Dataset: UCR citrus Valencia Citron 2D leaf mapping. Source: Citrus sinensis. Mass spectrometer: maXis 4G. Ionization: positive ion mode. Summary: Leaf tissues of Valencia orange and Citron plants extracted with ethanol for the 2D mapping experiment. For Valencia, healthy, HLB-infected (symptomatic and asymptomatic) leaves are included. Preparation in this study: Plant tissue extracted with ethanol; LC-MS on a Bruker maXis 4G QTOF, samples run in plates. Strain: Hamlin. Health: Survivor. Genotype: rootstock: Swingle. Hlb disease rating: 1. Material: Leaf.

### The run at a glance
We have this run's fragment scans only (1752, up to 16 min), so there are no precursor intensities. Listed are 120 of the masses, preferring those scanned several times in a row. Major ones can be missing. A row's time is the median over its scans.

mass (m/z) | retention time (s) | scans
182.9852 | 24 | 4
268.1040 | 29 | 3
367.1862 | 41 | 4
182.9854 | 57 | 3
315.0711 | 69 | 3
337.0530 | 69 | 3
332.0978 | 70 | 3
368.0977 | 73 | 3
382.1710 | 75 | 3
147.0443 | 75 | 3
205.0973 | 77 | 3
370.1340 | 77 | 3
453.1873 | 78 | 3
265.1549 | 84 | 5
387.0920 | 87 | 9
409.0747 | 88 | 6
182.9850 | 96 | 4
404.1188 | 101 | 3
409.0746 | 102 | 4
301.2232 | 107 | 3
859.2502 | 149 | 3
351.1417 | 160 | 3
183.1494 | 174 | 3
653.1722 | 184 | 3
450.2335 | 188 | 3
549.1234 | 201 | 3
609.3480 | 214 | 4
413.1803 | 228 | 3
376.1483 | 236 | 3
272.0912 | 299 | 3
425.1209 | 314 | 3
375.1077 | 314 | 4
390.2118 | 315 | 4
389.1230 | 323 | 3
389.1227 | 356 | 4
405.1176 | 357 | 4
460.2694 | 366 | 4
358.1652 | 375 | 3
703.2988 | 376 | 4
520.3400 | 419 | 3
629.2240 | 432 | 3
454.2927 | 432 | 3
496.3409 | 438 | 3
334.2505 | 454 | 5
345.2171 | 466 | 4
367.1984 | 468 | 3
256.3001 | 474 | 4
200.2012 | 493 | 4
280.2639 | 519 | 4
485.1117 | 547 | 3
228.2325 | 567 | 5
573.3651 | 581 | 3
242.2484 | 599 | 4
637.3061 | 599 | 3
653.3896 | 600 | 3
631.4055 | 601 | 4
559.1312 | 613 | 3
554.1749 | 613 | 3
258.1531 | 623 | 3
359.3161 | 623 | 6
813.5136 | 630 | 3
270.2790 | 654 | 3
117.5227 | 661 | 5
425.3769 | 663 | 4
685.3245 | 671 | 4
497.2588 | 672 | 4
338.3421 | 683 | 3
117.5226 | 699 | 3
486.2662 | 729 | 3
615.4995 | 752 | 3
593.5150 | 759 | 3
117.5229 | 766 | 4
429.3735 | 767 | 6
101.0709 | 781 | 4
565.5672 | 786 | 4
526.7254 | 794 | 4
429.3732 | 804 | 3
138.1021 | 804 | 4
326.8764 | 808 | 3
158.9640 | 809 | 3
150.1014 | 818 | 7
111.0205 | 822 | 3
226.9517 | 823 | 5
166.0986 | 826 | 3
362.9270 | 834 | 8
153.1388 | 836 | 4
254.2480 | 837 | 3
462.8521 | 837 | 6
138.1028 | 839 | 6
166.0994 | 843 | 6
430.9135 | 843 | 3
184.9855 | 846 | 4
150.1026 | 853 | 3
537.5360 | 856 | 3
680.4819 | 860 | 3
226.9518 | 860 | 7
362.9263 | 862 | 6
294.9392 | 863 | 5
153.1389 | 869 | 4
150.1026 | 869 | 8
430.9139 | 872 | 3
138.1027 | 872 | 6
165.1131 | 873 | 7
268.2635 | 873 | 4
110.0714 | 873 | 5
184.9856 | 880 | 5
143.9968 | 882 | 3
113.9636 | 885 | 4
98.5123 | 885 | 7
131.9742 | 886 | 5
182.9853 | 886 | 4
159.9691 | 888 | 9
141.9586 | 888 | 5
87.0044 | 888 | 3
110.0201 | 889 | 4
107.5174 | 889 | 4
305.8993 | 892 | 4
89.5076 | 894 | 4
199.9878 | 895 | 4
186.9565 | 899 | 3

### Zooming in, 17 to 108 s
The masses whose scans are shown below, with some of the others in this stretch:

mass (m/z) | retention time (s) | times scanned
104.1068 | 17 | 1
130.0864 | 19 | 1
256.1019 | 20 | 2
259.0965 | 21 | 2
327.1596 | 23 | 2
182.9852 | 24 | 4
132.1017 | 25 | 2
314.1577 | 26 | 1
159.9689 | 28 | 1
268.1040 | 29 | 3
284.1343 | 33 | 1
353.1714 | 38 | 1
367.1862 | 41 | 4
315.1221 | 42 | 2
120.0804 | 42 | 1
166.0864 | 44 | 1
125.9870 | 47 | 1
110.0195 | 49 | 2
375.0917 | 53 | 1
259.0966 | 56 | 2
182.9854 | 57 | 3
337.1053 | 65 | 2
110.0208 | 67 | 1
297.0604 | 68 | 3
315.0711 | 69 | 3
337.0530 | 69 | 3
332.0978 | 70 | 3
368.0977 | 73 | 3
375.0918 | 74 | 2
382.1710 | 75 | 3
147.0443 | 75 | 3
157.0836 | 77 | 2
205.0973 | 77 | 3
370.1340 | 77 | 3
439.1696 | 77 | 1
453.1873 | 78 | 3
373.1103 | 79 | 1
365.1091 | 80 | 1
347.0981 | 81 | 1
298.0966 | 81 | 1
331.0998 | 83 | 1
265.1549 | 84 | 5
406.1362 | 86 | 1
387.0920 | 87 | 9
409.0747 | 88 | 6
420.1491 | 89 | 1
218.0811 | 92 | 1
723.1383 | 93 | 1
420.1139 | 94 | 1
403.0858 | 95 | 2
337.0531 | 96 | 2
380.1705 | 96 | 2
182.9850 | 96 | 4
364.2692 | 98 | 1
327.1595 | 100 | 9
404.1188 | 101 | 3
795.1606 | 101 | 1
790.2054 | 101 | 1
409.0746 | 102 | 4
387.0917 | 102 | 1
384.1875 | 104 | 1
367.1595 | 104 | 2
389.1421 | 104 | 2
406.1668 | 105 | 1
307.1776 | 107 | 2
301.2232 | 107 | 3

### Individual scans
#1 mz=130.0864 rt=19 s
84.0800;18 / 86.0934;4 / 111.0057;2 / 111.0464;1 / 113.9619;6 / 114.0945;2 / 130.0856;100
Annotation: Ion C6H12NO2+, likely [M+H]+ of C6H11NO2; structure open. Class: Carboxylic acids and derivatives. A better scan would help confirm this.
Chance of each structure for C6H11NO2 [M+H]+:
- 17% cycloleucine, NC1(C(=O)O)CCCC1
- 83% not listed
Peak assignments:
- m/z 84.0800 C5H10N+ (CH2O2 lost)
- m/z 130.0856 precursor

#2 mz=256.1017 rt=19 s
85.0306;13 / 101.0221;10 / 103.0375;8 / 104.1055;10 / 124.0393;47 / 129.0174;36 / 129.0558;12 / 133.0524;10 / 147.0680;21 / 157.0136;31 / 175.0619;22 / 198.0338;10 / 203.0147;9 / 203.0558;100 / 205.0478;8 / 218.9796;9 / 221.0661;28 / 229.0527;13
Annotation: Ion formula probably C8H18NO8+. A better scan would help confirm this.
Peak assignments:
- m/z 101.0221 C4H5O3+
- m/z 103.0375 C4H7O3+
- m/z 104.1055 C5H14NO+
- m/z 124.0393 C6H6NO2+
- m/z 129.0174 C5H5O4+
- m/z 129.0558 C6H9O3+
- m/z 157.0136 C6H5O5+
- m/z 203.0558 C8H11O6+ (2 H2O + NH3 lost)
- m/z 221.0661 C8H13O7+ (H2O + NH3 lost)

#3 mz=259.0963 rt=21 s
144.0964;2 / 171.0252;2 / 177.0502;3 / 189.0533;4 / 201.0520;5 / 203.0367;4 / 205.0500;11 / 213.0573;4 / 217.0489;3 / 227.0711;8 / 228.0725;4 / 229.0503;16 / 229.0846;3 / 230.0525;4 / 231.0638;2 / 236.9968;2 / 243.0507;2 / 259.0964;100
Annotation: Ion C15H15O4+, likely [M+H]+ of C15H14O4; structure open. A better scan would help confirm this.
Chance of each structure for C15H14O4 [M+H]+:
- 11% 5-Methoxyseselin, COc1cc2c(c3oc(=O)ccc13)C=CC(C)(C)O2
- 8% 5-methoxy-2,2-dimethylpyrano[3,2-h]chromen-9-one, COc1cc2ccc(=O)oc2c2c1C=CC(C)(C)O2
- 7% 4-methoxy-8,8-dimethylpyrano[2,3-f]chromen-2-one, COc1cc(=O)oc2c3c(ccc12)OC(C)(C)C=C3
- 6% Alloxanthoxyletin, COc1cc2oc(=O)ccc2c2c1C=CC(C)(C)O2
- 68% not listed
Peak assignments:
- m/z 189.0533 C11H9O3+ (C4H6O lost)
- m/z 205.0500 C11H9O4+ (C4H6 lost)
- m/z 217.0489 C12H9O4+ (C3H6 lost)
- m/z 227.0711 C14H11O3+ (CH4O lost)
- m/z 229.0503 C13H9O4+ (C2H6 lost)
- m/z 229.0846 C14H13O3+ (CH2O lost)
- m/z 231.0638 C13H11O4+ (C2H4 lost)
- m/z 259.0964 precursor

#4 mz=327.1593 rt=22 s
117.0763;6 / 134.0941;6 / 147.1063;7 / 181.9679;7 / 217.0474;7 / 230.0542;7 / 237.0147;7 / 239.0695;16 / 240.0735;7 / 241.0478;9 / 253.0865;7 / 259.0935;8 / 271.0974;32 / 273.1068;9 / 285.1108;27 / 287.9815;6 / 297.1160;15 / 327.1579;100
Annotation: Ion formula probably C20H23O4+.

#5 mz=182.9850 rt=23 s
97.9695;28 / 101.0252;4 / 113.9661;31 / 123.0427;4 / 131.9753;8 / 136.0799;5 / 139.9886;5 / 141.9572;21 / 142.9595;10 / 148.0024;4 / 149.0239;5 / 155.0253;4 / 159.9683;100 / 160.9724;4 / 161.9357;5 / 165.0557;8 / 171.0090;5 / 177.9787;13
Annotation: Likely inorganic or metal-containing ion.

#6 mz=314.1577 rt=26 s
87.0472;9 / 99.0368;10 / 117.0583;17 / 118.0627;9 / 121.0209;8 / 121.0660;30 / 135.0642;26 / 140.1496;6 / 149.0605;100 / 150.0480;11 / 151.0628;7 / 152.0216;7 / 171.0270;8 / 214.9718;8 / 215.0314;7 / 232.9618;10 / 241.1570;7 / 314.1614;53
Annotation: Ion formula probably C15H24NO6+. A better scan would help confirm this.
Peak assignments:
- m/z 121.0660 C8H9O+
- m/z 135.0642 C5H11O4+
- m/z 149.0605 C9H9O2+
- m/z 314.1614 precursor

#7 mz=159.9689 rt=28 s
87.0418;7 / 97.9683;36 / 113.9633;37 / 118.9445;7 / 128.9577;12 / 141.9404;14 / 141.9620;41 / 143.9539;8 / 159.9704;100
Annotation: Likely inorganic or metal-containing ion.

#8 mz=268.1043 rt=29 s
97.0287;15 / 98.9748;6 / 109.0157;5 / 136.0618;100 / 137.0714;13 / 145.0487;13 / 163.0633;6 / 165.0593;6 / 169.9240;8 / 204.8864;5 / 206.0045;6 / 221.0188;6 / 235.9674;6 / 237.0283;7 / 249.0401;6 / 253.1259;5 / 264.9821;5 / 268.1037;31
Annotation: Ion C10H14N5O4+, likely [M+H]+ of C10H13N5O4; structure open. Class: Purine nucleosides.
Chance of each structure for C10H13N5O4 [M+H]+:
- 24% Adenosine, Nc1ncnc2c1ncn2C1OC(CO)C(O)C1O
- 4% 2-(hydroxymethyl)-5-(2-imino-1H-purin-9-yl)oxolane-3,4-diol, N=c1nc2c(c[nH]1)ncn2C1OC(CO)C(O)C1O
- 72% not listed
Peak assignments:
- m/z 97.0287 C5H5O2+
- m/z 136.0618 C5H6N5+
- m/z 137.0714 C7H9N2O+
- m/z 145.0487 C6H9O4+
- m/z 268.1037 precursor

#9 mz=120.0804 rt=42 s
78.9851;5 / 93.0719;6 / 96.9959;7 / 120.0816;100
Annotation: Ion formula probably C8H10N+. A better scan would help confirm this.

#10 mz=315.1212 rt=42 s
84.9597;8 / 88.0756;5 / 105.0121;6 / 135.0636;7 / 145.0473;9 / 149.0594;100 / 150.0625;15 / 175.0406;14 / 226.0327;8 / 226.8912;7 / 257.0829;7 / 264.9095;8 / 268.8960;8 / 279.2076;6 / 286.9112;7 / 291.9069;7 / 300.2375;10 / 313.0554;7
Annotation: Ion formula probably C18H19O5+. A better scan would help confirm this.
Chance of each structure for C18H18O5 [M+H]+:
- 15% Diethylene glycol dibenzoate, O=C(OCCOCCOC(=O)c1ccccc1)c1ccccc1
- 85% not listed
Peak assignments:
- m/z 135.0636 C5H11O4+
- m/z 149.0594 C9H9O2+
- m/z 257.0829 C15H13O4+ (C3H6O lost)

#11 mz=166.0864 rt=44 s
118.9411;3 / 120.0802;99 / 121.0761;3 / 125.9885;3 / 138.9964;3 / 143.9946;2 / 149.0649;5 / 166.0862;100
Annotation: [M+H]+ of C9H11NO2, probably Phenylalanine, NC(Cc1ccccc1)C(=O)O. Class: Carboxylic acids and derivatives. A better scan would help confirm this.
Chance of each structure for C9H11NO2 [M+H]+:
- 83% Phenylalanine, NC(Cc1ccccc1)C(=O)O
- 17% not listed
Peak assignments:
- m/z 120.0802 C8H10N+ phenylalanine immonium
- m/z 166.0862 precursor

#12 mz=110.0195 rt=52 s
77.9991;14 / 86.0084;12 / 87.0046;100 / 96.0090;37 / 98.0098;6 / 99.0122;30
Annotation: Likely inorganic or metal-containing ion.

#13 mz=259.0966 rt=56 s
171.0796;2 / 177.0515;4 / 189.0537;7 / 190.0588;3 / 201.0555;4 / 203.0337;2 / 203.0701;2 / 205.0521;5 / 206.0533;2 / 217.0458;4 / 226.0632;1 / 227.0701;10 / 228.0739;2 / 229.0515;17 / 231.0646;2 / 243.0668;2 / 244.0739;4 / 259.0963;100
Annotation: Ion C15H15O4+, likely [M+H]+ of C15H14O4; structure open. A better scan would help confirm this.
Chance of each structure for C15H14O4 [M+H]+:
- 28% Ptaeroxylin, CC1=CCc2c(cc3oc(C)cc(=O)c3c2O)OC1
- 3% C=C(C)C1OC1c1cc2ccc(=O)oc2cc1OC
- 69% not listed
Peak assignments:
- m/z 171.0796 C12H11O+ (C3H4O3 lost)
- m/z 189.0537 C11H9O3+ (C4H6O lost)
- m/z 201.0555 C12H9O3+ (C3H6O lost)
- m/z 203.0337 C11H7O4+ (C4H8 lost)
- m/z 203.0701 C12H11O3+ (C3H4O lost)
- m/z 227.0701 C14H11O3+ (CH4O lost)
- m/z 229.0515 C13H9O4+ (C2H6 lost)
- m/z 231.0646 C13H11O4+ (C2H4 lost)
- m/z 243.0668 C14H11O4+ (CH4 lost)
- m/z 259.0963 precursor

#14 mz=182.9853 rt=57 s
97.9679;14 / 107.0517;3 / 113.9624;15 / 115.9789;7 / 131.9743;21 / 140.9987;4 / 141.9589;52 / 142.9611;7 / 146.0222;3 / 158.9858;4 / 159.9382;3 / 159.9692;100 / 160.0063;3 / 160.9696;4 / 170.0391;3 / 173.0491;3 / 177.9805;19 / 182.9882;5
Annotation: Likely inorganic or metal-containing ion.

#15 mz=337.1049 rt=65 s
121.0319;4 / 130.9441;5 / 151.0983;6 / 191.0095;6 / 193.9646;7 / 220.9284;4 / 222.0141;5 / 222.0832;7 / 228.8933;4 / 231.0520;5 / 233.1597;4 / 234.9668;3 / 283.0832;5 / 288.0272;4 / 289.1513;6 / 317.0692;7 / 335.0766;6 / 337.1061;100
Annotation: Composition C18H18NaO5+; not identified further. Another ion of the same compound would help confirm this.

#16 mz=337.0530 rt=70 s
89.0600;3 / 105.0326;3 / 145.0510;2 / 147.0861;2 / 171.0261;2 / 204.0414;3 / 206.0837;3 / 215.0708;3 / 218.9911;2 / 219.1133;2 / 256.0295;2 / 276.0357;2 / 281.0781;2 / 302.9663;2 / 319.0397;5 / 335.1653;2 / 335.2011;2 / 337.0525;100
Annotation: Composition C13H14NaO9+; not identified further. Another ion of the same compound would help confirm this.

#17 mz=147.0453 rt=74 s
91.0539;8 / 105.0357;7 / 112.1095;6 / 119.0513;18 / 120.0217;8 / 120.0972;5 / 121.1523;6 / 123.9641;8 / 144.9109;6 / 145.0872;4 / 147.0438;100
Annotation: Composition C9H7O2+; not identified further. A better scan would help confirm this.

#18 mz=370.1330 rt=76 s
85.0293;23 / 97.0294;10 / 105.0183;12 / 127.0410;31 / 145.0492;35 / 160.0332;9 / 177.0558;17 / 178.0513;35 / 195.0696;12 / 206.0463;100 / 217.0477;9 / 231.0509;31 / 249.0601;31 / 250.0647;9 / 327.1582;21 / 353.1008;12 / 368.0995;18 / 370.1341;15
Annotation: Ion formula probably C13H24NO11+.
Peak assignments:
- m/z 85.0293 C4H5O2+
- m/z 97.0294 C5H5O2+
- m/z 105.0183 C3H5O4+
- m/z 145.0492 C6H9O4+
- m/z 177.0558 C10H9O3+
- m/z 178.0513 C9H8NO3+
- m/z 206.0463 C10H8NO4+
- m/z 249.0601 C9H13O8+
- m/z 370.1341 precursor

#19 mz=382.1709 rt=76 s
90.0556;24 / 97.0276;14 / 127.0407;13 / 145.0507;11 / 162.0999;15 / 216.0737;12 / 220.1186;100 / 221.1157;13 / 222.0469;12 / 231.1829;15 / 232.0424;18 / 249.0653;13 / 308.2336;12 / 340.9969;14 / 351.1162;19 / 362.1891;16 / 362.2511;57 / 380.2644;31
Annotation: Composition C15H28NO10+; not identified further. A better scan would help confirm this.

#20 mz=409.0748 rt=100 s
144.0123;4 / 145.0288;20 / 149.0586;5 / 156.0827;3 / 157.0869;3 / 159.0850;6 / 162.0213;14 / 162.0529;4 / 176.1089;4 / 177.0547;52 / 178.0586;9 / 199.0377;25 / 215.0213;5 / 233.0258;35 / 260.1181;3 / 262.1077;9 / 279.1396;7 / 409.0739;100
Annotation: [M+Na]+ of C16H18O11; best candidate, uncertain: O-Feruloylgalactaric acid, COc1cc(C=CC(=O)OC(C(=O)O)C(O)C(O)C(O)C(=O)O)ccc1O. Class: Organooxygen compounds.
Chance of each structure for C16H18O11 [M+Na]+:
- 50% O-Feruloylgalactaric acid, COc1cc(C=CC(=O)OC(C(=O)O)C(O)C(O)C(O)C(=O)O)ccc1O
- 50% not listed
Peak assignments:
- m/z 145.0288 C9H5O2+
- m/z 157.0869 C8H13O3+
- m/z 177.0547 C10H9O3+
- m/z 233.0258 C6H10NaO8+
- m/z 409.0739 precursor

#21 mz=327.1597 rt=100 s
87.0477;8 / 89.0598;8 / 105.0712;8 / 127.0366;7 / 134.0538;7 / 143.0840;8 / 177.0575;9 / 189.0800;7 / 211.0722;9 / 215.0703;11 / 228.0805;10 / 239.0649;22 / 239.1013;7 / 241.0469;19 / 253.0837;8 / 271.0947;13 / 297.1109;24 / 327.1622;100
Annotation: Mass differences fit C4H8 to 271.0947. Fragments with one fitting formula: 89.0598 C4H9O2+.

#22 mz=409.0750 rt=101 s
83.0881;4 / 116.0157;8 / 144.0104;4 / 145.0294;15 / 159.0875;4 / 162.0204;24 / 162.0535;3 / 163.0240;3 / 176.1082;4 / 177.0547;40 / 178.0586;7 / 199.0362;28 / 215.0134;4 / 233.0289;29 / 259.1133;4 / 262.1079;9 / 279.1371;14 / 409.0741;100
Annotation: [M+Na]+ of C16H18O11; best candidate, uncertain: O-Feruloylgalactaric acid, COc1cc(C=CC(=O)OC(C(=O)O)C(O)C(O)C(O)C(=O)O)ccc1O. Class: Organooxygen compounds.
Chance of each structure for C16H18O11 [M+Na]+:
- 50% O-Feruloylgalactaric acid, COc1cc(C=CC(=O)OC(C(=O)O)C(O)C(O)C(O)C(=O)O)ccc1O
- 50% not listed
Peak assignments:
- m/z 145.0294 C9H5O2+
- m/z 177.0547 C10H9O3+
- m/z 199.0362 C10H8NaO3+
- m/z 233.0289 C8H9O8+
- m/z 409.0741 precursor

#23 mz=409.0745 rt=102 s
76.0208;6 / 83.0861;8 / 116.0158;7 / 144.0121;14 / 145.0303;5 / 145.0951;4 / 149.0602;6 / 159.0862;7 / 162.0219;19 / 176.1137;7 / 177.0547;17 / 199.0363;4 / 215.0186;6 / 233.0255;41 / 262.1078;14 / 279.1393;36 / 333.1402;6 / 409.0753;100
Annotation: Likely O-Feruloylgalactaric acid, COc1cc(C=CC(=O)OC(C(=O)O)C(O)C(O)C(O)C(=O)O)ccc1O or a close isomer (C16H18O11, [M+Na]+).

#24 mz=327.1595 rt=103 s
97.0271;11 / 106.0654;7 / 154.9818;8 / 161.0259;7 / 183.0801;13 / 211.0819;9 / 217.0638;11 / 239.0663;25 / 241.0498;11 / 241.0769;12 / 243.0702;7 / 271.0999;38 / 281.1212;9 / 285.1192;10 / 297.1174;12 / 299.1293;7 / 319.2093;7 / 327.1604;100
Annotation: Ion formula probably C20H23O4+.

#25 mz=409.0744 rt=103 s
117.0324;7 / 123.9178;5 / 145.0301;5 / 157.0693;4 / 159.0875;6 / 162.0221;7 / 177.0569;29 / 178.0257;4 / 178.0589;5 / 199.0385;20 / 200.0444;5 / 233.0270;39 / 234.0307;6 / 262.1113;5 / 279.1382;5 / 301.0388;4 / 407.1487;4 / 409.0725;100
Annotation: Composition C16H18NaO11+; not identified further. A better scan would help confirm this.

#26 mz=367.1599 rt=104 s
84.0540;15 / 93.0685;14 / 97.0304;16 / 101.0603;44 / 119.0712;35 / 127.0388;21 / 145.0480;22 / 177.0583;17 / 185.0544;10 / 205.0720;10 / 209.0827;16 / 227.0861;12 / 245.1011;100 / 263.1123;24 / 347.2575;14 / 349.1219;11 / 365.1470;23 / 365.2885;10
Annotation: Ion formula probably C15H27O10+.
Peak assignments:
- m/z 93.0685 C7H9+
- m/z 101.0603 C5H9O2+
- m/z 119.0712 C5H11O3+
- m/z 127.0388 C6H7O3+
- m/z 145.0480 C6H9O4+
- m/z 205.0720 C8H13O6+
- m/z 245.1011 C11H17O6+
- m/z 263.1123 C11H19O7+

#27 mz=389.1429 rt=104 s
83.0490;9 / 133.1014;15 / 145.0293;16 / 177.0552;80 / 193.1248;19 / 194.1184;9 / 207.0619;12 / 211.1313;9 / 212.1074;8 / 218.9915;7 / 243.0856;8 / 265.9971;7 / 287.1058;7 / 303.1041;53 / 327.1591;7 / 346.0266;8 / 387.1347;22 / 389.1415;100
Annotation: Ion C15H26NaO10+, likely [M+Na]+ of C15H26O10; structure open. A better scan would help confirm this.
Peak assignments:
- m/z 83.0490 C5H7O+
- m/z 133.1014 C10H13+
- m/z 145.0293 C9H5O2+
- m/z 177.0552 C10H9O3+
- m/z 207.0619 C9H12NaO4+
- m/z 303.1041 C11H20NaO8+ (C4H6O2 lost)

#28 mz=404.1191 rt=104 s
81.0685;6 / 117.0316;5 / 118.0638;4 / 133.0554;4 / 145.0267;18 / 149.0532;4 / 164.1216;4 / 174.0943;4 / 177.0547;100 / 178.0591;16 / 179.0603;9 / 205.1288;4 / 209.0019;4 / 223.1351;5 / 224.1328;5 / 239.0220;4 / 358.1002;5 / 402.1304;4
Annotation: Elutes with scan 23, and together they fit one molecule, C16H18O11, as [M+Na]+ there and [M+NH4]+ here. Likely O-Feruloylgalactaric acid, COc1cc(C=CC(=O)OC(C(=O)O)C(O)C(O)C(O)C(=O)O)ccc1O or a close isomer (C16H18O11, [M+NH4]+). Another ion of the same compound would help confirm this.
Peak assignments:
- m/z 81.0685 C6H9+
- m/z 177.0547 C10H9O3+

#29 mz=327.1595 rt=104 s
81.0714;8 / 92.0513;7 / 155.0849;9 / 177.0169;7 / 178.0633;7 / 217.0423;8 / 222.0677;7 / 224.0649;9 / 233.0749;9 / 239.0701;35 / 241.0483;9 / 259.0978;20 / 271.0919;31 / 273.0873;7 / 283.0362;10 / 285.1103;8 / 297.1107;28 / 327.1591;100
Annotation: Ion C20H23O4+, likely [M+H]+ of C20H22O4; structure open.
Chance of each structure for C20H22O4 [M+H]+:
- 32% Dentatin, C=CC(C)(C)c1c2c(c(OC)c3ccc(=O)oc13)C=CC(C)(C)O2
- 8% COc1cc(C=Cc2cc(O)c(CC=C(C)C)c(O)c2)ccc1O
- 8% C=CC(C)(C)c1c(OC)c2c(c3ccc(=O)oc13)OC(C)(C)C=C2
- 52% not listed
Peak assignments:
- m/z 155.0849 C12H11+
- m/z 177.0169 C9H5O4+
- m/z 239.0701 C15H11O3+ (C5H12O lost)
- m/z 241.0483 C14H9O4+ (C6H14 lost)
- m/z 259.0978 C15H15O4+ (C5H8 lost)
- m/z 285.1103 C17H17O4+ (C3H6 lost)
- m/z 297.1107 C18H17O4+ (C2H6 lost)
- m/z 327.1591 precursor

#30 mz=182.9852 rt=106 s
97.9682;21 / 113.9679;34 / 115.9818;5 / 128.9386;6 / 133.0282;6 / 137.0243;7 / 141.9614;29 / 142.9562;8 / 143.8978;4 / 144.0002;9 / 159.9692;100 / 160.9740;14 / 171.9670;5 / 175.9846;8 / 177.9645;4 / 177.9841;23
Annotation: Likely inorganic or metal-containing ion.

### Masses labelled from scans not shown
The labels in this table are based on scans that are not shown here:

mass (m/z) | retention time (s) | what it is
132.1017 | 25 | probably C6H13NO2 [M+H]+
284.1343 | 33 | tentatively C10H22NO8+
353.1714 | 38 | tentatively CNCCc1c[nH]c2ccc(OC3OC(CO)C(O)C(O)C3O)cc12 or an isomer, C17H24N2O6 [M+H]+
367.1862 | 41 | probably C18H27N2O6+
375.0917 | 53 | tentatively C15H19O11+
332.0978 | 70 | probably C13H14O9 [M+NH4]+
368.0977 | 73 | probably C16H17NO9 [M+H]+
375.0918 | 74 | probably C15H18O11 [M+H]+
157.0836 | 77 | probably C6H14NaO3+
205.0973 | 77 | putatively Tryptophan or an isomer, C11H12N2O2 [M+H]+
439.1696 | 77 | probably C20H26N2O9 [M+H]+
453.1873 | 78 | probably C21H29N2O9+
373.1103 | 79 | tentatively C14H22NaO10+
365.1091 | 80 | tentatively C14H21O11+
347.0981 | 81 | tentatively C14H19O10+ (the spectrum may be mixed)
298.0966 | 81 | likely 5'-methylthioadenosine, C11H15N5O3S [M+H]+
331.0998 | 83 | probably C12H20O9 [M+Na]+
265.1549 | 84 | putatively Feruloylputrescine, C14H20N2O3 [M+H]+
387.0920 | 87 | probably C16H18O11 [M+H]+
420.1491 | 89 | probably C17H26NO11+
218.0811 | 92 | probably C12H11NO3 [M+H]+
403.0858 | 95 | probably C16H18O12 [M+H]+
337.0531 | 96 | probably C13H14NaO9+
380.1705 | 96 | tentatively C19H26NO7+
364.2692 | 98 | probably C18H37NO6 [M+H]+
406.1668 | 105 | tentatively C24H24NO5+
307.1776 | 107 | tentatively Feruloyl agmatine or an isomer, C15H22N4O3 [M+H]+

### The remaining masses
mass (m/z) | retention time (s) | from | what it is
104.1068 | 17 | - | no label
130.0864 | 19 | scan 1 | probably C6H11NO2 [M+H]+
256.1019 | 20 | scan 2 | tentatively C8H18NO8+
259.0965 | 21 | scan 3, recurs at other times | probably C15H14O4 [M+H]+ (perhaps background, or a peak's tail)
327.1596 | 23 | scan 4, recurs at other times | tentatively C20H23O4+ (perhaps background, or a peak's tail)
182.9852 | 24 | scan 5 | probably an inorganic or metal-containing ion
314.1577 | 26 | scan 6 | tentatively C15H24NO6+
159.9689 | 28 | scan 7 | probably an inorganic or metal-containing ion
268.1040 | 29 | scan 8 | probably C10H13N5O4 [M+H]+
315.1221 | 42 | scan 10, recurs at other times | tentatively C18H19O5+ (perhaps background, or a peak's tail)
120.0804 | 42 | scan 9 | tentatively C8H10N+
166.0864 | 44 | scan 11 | likely Phenylalanine, C9H11NO2 [M+H]+
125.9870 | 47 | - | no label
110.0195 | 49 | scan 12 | probably an inorganic or metal-containing ion
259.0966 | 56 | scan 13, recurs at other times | probably C15H14O4 [M+H]+ (perhaps background, or a peak's tail)
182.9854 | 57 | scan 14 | probably an inorganic or metal-containing ion
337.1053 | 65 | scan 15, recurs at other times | probably C18H18NaO5+ (perhaps background, or a peak's tail)
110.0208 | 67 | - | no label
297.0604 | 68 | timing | probably [M+H-H2O]+ of the molecule that gives 332.0978 (C13H14O9)
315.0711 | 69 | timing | probably [M+H]+ of the molecule that gives 332.0978 (C13H14O9)
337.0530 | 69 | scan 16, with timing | probably [M+Na]+ of the molecule that gives 332.0978 (C13H14O9)
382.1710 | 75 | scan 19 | probably C15H28NO10+
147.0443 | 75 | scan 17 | probably C9H7O2+
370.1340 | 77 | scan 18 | tentatively C13H24NO11+
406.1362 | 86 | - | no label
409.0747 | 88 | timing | probably [M+Na]+ of the molecule that gives 387.0920 (C16H18O11)
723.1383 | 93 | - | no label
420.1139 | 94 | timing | probably [M+NH4]+ of the molecule that gives 403.0858 (C16H18O12)
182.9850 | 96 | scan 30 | probably an inorganic or metal-containing ion
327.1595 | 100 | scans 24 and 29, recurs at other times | probably C20H22O4 [M+H]+ (perhaps background, or a peak's tail)
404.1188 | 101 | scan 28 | likely O-Feruloylgalactaric acid or an isomer, C16H18O11 [M+NH4]+
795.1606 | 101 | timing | probably [2M+Na]+ of the molecule that gives 404.1188 (likely O-Feruloylgalactaric acid or an isomer)
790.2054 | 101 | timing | probably [2M+NH4]+ of the molecule that gives 404.1188 (likely O-Feruloylgalactaric acid or an isomer)
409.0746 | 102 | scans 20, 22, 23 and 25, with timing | probably [M+Na]+ of the molecule that gives 404.1188 (likely O-Feruloylgalactaric acid or an isomer)
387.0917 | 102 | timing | probably [M+H]+ of the molecule that gives 404.1188 (likely O-Feruloylgalactaric acid or an isomer)
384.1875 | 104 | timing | probably [M+NH4]+ of the molecule that gives 389.1421 (C15H26O10)
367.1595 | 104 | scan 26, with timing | probably [M+H]+ of the molecule that gives 389.1421 (C15H26O10)
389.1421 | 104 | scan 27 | probably C15H26O10 [M+Na]+
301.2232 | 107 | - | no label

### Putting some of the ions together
- At 70 s, 4 masses probably come from one molecule, C13H14O9: 332.0978 [M+NH4]+, 315.0711 [M+H]+, 337.0530 [M+Na]+ and 297.0604 [M+H-H2O]+.
- At 87 s, 2 masses probably come from one molecule, C16H18O11: 387.0920 [M+H]+ and 409.0747 [M+Na]+.
- At 95 s, 2 masses probably come from one molecule, C16H18O12: 403.0858 [M+H]+ and 420.1139 [M+NH4]+.
- At 101 s, 5 masses probably come from one molecule, likely O-Feruloylgalactaric acid or an isomer (C16H18O11): 404.1188 [M+NH4]+, 387.0917 [M+H]+, 409.0746 [M+Na]+, 795.1606 [2M+Na]+ and 790.2054 [2M+NH4]+.
- At 104 s, 3 masses probably come from one molecule, C15H26O10: 389.1421 [M+Na]+, 367.1595 [M+H]+ and 384.1875 [M+NH4]+.